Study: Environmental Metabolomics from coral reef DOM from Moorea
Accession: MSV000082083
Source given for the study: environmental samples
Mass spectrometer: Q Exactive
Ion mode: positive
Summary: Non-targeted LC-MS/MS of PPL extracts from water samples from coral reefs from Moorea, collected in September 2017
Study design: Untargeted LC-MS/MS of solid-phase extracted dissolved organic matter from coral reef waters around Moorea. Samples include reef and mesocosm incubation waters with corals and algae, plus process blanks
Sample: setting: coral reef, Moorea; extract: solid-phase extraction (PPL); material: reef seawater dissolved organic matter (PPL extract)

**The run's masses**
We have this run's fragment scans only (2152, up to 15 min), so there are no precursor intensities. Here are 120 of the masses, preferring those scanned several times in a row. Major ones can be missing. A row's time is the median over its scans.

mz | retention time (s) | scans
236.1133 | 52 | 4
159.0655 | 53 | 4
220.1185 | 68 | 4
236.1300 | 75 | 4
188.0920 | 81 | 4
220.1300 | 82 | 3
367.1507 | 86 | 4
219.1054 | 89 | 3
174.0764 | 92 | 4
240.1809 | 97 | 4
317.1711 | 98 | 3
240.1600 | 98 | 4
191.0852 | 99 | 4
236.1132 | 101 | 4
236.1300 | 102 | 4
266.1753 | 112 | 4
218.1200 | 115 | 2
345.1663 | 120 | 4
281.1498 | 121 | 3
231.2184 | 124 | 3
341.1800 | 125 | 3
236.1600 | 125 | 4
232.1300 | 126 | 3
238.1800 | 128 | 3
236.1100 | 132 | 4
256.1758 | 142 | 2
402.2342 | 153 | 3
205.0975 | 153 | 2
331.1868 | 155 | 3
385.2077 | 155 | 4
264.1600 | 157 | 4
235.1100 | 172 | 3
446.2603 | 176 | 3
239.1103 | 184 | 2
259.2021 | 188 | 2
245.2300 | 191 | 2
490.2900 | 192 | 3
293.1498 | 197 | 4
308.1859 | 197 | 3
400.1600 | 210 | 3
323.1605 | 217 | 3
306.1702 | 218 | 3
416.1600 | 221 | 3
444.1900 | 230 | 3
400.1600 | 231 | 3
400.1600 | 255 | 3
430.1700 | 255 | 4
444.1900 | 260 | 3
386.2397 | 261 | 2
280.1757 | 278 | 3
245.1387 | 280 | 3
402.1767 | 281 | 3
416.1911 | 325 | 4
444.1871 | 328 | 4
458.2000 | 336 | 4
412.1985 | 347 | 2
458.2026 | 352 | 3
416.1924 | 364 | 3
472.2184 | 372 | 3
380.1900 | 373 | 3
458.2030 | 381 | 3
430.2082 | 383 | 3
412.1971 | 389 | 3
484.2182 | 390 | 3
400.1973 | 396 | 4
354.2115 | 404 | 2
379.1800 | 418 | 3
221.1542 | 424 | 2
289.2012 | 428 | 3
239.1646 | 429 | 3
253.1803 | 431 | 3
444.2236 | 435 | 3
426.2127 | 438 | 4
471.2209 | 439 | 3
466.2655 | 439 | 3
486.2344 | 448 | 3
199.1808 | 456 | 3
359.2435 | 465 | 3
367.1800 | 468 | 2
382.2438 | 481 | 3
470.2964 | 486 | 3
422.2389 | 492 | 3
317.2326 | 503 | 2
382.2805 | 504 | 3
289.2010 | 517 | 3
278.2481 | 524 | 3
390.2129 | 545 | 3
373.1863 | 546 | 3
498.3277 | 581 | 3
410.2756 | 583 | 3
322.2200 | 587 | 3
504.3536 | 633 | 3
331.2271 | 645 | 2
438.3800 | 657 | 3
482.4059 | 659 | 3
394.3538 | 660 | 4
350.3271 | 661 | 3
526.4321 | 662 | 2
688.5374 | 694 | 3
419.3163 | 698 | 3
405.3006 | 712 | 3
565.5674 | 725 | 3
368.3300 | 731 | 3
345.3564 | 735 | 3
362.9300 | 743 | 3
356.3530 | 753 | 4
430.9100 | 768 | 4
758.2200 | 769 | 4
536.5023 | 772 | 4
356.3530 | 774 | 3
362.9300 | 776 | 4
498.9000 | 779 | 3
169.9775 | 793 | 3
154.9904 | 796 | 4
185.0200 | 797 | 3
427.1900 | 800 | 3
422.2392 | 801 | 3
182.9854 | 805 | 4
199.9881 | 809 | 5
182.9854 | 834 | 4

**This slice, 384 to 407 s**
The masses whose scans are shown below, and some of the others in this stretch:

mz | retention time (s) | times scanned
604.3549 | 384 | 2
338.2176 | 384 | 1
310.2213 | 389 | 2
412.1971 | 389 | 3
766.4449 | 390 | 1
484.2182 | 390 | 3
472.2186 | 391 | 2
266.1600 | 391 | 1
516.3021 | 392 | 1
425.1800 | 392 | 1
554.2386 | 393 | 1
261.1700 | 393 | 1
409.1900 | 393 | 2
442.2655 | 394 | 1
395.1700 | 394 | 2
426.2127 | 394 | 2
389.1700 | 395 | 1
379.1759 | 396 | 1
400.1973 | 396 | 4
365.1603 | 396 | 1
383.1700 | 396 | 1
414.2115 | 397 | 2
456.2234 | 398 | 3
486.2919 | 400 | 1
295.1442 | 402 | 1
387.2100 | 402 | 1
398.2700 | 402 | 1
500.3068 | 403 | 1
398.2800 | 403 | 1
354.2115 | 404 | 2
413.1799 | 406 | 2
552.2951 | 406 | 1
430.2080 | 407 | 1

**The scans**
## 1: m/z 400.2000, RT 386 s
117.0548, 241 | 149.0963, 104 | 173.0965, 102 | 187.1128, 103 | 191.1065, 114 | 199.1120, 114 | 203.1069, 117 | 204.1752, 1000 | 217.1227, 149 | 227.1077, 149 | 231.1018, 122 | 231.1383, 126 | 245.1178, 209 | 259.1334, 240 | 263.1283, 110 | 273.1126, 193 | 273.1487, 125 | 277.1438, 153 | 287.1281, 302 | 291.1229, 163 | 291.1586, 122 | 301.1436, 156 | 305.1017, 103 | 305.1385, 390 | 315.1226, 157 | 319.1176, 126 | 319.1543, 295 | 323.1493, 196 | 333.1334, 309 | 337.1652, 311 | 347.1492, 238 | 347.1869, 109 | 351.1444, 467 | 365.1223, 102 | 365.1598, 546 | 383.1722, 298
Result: Losses from the precursor: NH3 to 383.1722. Small ions: 149.0963 C10H13O+, 117.0548 C5H9O3+. No formula scored well. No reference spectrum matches.

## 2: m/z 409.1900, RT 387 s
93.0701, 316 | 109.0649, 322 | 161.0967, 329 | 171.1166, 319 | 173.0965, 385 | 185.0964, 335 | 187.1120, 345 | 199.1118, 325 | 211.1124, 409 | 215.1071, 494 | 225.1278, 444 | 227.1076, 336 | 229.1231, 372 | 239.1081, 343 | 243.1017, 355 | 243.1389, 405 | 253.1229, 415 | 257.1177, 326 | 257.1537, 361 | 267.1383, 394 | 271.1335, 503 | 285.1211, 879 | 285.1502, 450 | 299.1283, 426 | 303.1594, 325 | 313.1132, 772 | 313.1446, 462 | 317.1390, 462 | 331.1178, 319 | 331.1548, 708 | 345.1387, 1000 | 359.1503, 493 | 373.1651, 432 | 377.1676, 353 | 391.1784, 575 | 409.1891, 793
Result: Reads as calcium adduct ion (CaC17H36NO5Cl+). Confidence 0.70.

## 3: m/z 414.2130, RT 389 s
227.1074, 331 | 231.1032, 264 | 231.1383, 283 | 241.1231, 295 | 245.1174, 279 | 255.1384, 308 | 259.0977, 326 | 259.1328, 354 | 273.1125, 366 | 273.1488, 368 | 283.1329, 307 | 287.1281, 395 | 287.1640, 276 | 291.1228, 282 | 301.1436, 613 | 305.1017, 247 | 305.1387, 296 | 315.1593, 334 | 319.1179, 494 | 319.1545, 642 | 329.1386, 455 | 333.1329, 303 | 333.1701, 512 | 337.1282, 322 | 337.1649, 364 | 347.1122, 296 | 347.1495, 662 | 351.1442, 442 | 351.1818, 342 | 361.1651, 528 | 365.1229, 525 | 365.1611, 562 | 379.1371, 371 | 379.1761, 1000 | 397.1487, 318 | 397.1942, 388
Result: Likely formula C20H28O8 ([M+NH4]+, ion C20H32NO8+). Confidence 0.99.
Fragment ions: 379.1761: C20H27O7+ loss of H2O + NH3; 365.1611: C19H25O7+; 361.1651: C20H25O6+ loss of 2 H2O + NH3; 351.1818: C19H27O6+ loss of CH5NO2; 351.1442: C18H23O7+; 347.1495: C19H23O6+; 337.1649: C18H25O6+ loss of C2H7NO2; 337.1282: C17H21O7+; 333.1701: C19H25O5+; 333.1329: C18H21O6+; 329.1386: C19H21O5+; 319.1545: C18H23O5+; 319.1179: C17H19O6+; 315.1593: C19H23O4+; 305.1387: C17H21O5+; 301.1436: C18H21O4+; 287.1640: C18H23O3+; 287.1281: C17H19O4+; 283.1329: C18H19O3+; 273.1488: C17H21O3+; 255.1384: C17H19O2+; 231.1383: C15H19O2+; 227.1074: C15H15O2+

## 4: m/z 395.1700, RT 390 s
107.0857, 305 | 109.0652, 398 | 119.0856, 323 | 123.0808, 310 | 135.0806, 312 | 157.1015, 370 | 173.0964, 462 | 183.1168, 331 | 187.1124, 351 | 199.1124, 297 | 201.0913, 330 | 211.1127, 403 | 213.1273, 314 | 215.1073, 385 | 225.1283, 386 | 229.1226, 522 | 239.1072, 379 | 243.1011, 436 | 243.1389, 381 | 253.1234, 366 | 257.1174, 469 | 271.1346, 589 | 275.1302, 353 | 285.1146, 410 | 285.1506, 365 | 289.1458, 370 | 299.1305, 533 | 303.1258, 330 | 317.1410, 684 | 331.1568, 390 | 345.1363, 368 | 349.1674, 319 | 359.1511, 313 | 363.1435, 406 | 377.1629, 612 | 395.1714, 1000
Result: Likely formula C20H26O8 ([M+H]+, ion C20H27O8+). Confidence 0.94.
Fragment ions: 395.1714: C20H27O8+ precursor; 363.1435: C19H23O7+ loss of CH4O; 257.1174: C16H17O3+; 253.1234: C17H17O2+; 243.1389: C16H19O2+; 243.1011: C15H15O3+; 229.1226: C15H17O2+; 225.1283: C16H17O+; 215.1073: C14H15O2+; 213.1273: C15H17O+; 211.1127: C15H15O+; 201.0913: C13H13O2+; 199.1124: C14H15O+; 187.1124: C13H15O+; 183.1168: C14H15+; 173.0964: C12H13O+; 157.1015: C12H13+; 135.0806: C9H11O+; 123.0808: C8H11O+; 119.0856: C9H11+; 109.0652: C7H9O+; 107.0857: C8H11+

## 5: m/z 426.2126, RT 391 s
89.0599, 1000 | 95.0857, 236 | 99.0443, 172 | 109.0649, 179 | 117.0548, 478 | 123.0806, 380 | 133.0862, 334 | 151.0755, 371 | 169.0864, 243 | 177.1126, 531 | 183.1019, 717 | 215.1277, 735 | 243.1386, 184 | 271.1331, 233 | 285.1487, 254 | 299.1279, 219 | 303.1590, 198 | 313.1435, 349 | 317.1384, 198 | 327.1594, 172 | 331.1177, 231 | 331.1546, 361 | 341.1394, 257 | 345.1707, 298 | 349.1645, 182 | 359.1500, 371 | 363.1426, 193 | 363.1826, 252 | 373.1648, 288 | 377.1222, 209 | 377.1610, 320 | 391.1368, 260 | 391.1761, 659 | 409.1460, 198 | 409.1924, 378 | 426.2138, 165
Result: Likely formula C21H28O8 ([M+NH4]+, ion C21H32NO8+). Confidence 0.97.
Fragment ions: 426.2138: C21H32NO8+ precursor; 391.1761: C21H27O7+ loss of H2O + NH3; 377.1610: C20H25O7+; 373.1648: C21H25O6+ loss of 2 H2O + NH3; 359.1500: C20H23O6+; 349.1645: C19H25O6+ loss of C2H7NO2; 345.1707: C20H25O5+; 341.1394: C20H21O5+; 331.1546: C19H23O5+; 331.1177: C18H19O6+; 327.1594: C20H23O4+; 317.1384: C18H21O5+; 313.1435: C19H21O4+; 303.1590: C18H23O4+; 299.1279: C18H19O4+; 285.1487: C18H21O3+; 243.1386: C16H19O2+; 215.1277: C11H19O4+; 183.1019: C10H15O3+; 177.1126: C8H17O4+; 169.0864: C9H13O3+; 151.0755: C9H11O2+; 133.0862: C6H13O3+; 123.0806: C8H11O+; 117.0548: C5H9O3+; 109.0649: C7H9O+; 99.0443: C5H7O2+; 95.0857: C7H11+; 89.0599: C4H9O2+

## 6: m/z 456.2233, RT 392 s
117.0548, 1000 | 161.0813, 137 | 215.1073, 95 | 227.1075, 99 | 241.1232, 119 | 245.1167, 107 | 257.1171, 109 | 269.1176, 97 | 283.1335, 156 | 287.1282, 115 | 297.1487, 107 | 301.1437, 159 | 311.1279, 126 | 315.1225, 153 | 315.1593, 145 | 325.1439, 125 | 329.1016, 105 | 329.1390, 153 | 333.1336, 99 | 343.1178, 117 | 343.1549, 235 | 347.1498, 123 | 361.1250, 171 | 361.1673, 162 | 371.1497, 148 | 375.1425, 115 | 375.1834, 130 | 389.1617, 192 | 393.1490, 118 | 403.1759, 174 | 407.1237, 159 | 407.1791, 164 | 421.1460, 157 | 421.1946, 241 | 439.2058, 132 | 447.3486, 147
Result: Likely formula C22H30O9 ([M+NH4]+, ion C22H34NO9+). Confidence 0.94.
Fragment ions: 403.1759: C22H27O7+ loss of 2 H2O + NH3; 371.1497: C21H23O6+; 347.1498: C19H23O6+; 343.1549: C20H23O5+; 343.1178: C19H19O6+; 329.1390: C19H21O5+; 325.1439: C20H21O4+; 315.1593: C19H23O4+; 311.1279: C19H19O4+; 297.1487: C19H21O3+; 245.1167: C15H17O3+; 241.1232: C16H17O2+; 227.1075: C15H15O2+; 215.1073: C14H15O2+; 161.0813: C7H13O4+; 117.0548: C5H9O3+

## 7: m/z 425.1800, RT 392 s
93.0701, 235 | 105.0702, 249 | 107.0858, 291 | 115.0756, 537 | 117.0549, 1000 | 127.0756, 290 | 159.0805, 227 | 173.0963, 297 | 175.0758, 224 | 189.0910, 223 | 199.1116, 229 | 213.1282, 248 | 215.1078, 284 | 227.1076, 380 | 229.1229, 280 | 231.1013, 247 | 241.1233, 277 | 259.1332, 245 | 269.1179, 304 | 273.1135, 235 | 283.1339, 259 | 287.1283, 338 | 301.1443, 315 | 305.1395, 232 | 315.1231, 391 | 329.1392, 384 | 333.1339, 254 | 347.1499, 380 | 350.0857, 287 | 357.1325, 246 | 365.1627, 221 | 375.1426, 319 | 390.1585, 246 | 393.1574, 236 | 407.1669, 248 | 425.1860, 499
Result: Ion formula probably C21H29O9+. This ion alone may not settle the call. Confidence 0.77.
Fragment ions: 425.1860: C21H29O9+ precursor; 347.1499: C19H23O6+ loss of C2H6O3; 333.1339: C18H21O6+ loss of C3H8O3; 329.1392: C19H21O5+; 315.1231: C18H19O5+; 305.1395: C17H21O5+; 301.1443: C18H21O4+; 287.1283: C17H19O4+; 283.1339: C18H19O3+; 273.1135: C16H17O4+; 259.1332: C16H19O3+; 241.1233: C16H17O2+; 231.1013: C14H15O3+; 229.1229: C15H17O2+; 227.1076: C15H15O2+; 215.1078: C14H15O2+; 213.1282: C15H17O+; 199.1116: C14H15O+; 189.0910: C12H13O2+; 175.0758: C11H11O2+; 173.0963: C12H13O+; 159.0805: C11H11O+; 127.0756: C7H11O2+; 117.0549: C5H9O3+; 115.0756: C6H11O2+; 107.0858: C8H11+; 105.0702: C8H9+; 93.0701: C7H9+

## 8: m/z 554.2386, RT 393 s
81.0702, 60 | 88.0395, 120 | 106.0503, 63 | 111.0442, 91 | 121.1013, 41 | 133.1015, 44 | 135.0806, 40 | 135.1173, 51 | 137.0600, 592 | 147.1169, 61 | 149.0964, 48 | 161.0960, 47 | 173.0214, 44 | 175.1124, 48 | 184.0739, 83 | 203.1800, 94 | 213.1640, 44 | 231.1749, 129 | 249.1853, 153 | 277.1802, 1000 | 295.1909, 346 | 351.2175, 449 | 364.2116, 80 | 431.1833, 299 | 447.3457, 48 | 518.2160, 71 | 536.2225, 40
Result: Small ions: 147.1169 C11H15+, 137.0600 C8H9O2+, 135.1173 C10H15+, 111.0442 C6H7O2+, 106.0503 C3H8NO3+, 88.0395 C3H6NO2+, 81.0702 C6H9+. No formula scored well. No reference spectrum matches.

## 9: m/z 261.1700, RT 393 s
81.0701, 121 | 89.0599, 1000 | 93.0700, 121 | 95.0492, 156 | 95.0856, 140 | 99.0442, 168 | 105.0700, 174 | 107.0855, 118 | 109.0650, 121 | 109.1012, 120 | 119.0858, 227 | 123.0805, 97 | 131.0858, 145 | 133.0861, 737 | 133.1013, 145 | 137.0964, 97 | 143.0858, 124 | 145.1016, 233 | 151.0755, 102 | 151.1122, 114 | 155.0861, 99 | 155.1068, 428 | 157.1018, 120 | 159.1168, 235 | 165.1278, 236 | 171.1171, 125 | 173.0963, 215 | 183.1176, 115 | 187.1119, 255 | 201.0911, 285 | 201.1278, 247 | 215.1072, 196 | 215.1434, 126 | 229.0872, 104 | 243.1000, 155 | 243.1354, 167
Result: Likely formula C13H24O5 ([M+H]+, ion C13H25O5+). Confidence 0.83.
Fragment ions: 173.0963: C12H13O+; 171.1171: C13H15+; 165.1278: C11H17O+; 159.1168: C12H15+; 157.1018: C12H13+; 155.1068: C9H15O2+; 151.1122: C10H15O+; 145.1016: C11H13+; 143.0858: C11H11+; 137.0964: C9H13O+; 133.1013: C10H13+; 133.0861: C6H13O3+; 131.0858: C10H11+; 123.0805: C8H11O+; 119.0858: C9H11+; 109.1012: C8H13+; 109.0650: C7H9O+; 107.0855: C8H11+; 105.0700: C8H9+; 99.0442: C5H7O2+; 95.0856: C7H11+; 95.0492: C6H7O+; 93.0700: C7H9+; 89.0599: C4H9O2+; 81.0701: C6H9+

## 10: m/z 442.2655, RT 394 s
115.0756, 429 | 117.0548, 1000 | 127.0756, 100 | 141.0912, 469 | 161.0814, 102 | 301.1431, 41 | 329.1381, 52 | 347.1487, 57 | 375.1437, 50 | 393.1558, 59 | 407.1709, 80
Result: Likely formula C19H36O10 ([M+NH4]+, ion C19H40NO10+). Confidence 0.90. Likely class: Carboxylic acids and derivatives.
Fragment ions: 161.0814: C7H13O4+; 141.0912: C8H13O2+; 127.0756: C7H11O2+; 117.0548: C5H9O3+; 115.0756: C6H11O2+

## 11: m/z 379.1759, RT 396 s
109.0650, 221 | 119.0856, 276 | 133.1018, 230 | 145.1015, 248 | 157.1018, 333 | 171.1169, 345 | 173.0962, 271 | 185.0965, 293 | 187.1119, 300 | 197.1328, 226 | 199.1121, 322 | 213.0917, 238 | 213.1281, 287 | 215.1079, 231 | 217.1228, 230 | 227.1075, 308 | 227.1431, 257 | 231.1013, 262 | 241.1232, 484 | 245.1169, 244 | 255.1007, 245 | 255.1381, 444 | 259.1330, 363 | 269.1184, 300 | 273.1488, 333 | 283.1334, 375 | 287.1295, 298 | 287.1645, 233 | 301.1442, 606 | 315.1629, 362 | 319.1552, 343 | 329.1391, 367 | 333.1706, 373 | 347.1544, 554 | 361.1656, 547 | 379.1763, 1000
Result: Likely formula C20H26O7 ([M+H]+, ion C20H27O7+). Confidence 0.90.
Fragment ions: 379.1763: C20H27O7+ precursor; 361.1656: C20H25O6+ loss of H2O; 333.1706: C19H25O5+ loss of CH2O2; 329.1391: C19H21O5+; 319.1552: C18H23O5+ loss of C2H4O2; 301.1442: C18H21O4+ loss of C2H6O3; 287.1645: C18H23O3+ loss of C2H4O4; 283.1334: C18H19O3+; 273.1488: C17H21O3+; 269.1184: C17H17O3+; 259.1330: C16H19O3+; 255.1381: C17H19O2+; 245.1169: C15H17O3+; 241.1232: C16H17O2+; 231.1013: C14H15O3+; 227.1431: C16H19O+; 227.1075: C15H15O2+; 217.1228: C14H17O2+; 215.1079: C14H15O2+; 213.1281: C15H17O+; 213.0917: C14H13O2+; 199.1121: C14H15O+; 197.1328: C15H17+; 187.1119: C13H15O+; 185.0965: C13H13O+; 173.0962: C12H13O+; 171.1169: C13H15+; 157.1018: C12H13+; 145.1015: C11H13+; 133.1018: C10H13+; 119.0856: C9H11+; 109.0650: C7H9O+

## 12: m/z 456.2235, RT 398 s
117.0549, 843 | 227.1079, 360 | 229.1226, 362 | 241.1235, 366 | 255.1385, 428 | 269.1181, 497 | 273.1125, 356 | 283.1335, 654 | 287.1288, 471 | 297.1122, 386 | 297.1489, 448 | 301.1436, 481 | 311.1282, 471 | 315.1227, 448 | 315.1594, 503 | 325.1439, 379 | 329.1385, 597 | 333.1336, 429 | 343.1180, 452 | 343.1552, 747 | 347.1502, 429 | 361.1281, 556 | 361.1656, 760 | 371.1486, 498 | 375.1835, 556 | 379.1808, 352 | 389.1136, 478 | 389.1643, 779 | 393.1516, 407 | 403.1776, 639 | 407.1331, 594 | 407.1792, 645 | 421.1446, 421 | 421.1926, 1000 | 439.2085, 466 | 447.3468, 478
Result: Likely formula C22H30O9 ([M+NH4]+, ion C22H34NO9+).

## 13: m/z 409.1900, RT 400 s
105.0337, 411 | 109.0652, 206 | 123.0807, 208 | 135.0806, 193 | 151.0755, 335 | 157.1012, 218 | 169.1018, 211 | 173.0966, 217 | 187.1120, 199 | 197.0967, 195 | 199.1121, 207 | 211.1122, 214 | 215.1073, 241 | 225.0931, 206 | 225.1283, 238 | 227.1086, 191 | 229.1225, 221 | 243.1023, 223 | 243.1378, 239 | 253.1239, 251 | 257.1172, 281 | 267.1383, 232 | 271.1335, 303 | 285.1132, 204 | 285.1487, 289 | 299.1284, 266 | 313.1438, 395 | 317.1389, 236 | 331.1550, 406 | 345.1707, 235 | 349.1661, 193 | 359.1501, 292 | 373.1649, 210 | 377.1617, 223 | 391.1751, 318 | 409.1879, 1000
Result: Reads as calcium adduct ion (CaC17H36NO5Cl+). Confidence 0.80.

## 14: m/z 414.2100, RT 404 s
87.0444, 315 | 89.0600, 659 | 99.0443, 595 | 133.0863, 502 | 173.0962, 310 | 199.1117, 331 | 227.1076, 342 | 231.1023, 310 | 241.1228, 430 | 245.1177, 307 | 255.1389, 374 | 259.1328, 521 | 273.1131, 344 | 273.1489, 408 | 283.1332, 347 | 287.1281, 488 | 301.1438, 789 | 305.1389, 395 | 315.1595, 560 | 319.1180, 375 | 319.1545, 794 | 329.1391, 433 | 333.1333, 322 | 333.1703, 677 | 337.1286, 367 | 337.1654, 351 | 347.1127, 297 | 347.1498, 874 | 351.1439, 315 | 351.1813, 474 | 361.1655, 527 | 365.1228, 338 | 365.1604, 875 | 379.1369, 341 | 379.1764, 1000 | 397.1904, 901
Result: Ion formula probably C18H33NNaO8+. This ion alone may not settle the call.

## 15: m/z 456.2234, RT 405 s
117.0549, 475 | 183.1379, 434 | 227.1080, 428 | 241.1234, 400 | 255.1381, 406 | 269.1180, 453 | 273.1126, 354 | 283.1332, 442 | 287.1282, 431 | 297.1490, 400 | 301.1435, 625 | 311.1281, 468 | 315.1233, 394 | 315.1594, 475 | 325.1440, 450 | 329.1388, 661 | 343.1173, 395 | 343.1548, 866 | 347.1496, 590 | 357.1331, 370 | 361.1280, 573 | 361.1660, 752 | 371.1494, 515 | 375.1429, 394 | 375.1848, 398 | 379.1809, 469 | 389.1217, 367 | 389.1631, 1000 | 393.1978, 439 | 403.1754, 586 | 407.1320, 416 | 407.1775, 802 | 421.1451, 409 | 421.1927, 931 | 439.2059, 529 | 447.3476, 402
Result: Composition C22H34NO9+; not identified further. A better scan would help confirm this.

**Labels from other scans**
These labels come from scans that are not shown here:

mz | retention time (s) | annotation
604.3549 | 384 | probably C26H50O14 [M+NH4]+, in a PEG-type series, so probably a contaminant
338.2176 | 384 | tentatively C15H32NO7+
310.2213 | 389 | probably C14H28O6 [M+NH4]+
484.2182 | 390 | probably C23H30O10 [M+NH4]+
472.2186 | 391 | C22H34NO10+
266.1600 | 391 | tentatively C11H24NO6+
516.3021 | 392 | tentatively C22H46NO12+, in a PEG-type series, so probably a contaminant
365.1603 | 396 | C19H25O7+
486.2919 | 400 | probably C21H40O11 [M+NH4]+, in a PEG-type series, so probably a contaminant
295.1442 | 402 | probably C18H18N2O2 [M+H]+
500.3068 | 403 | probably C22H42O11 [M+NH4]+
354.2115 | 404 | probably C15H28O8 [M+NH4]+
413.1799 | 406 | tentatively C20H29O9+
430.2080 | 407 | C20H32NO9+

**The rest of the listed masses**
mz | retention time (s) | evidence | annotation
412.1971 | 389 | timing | probably [M+NH4]+ of the molecule that gives 395.1700 (C20H26O8)
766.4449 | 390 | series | likely an ethoxylated polymer, in a series with steps of C2H4O
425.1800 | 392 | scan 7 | tentatively C21H29O9+
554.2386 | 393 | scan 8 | unknown
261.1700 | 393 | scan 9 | probably C13H24O5 [M+H]+
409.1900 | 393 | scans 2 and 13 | probably a calcium adduct ion
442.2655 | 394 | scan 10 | probably C19H36O10 [M+NH4]+, in a PEG-type series, so probably a contaminant
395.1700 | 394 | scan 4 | probably C20H26O8 [M+H]+
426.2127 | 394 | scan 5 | probably C21H28O8 [M+NH4]+
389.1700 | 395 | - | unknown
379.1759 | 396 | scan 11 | probably C20H26O7 [M+H]+
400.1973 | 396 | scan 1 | unknown
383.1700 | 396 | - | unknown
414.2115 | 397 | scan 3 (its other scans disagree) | probably C20H28O8 [M+NH4]+
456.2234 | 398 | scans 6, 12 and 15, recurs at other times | probably C22H30O9 [M+NH4]+ (perhaps background, or a peak's tail)
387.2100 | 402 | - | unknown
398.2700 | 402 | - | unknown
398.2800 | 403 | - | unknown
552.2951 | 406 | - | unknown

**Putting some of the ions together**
- At 394 s, 2 masses probably come from one molecule, C20H26O8: 395.1700 [M+H]+ and 412.1971 [M+NH4]+.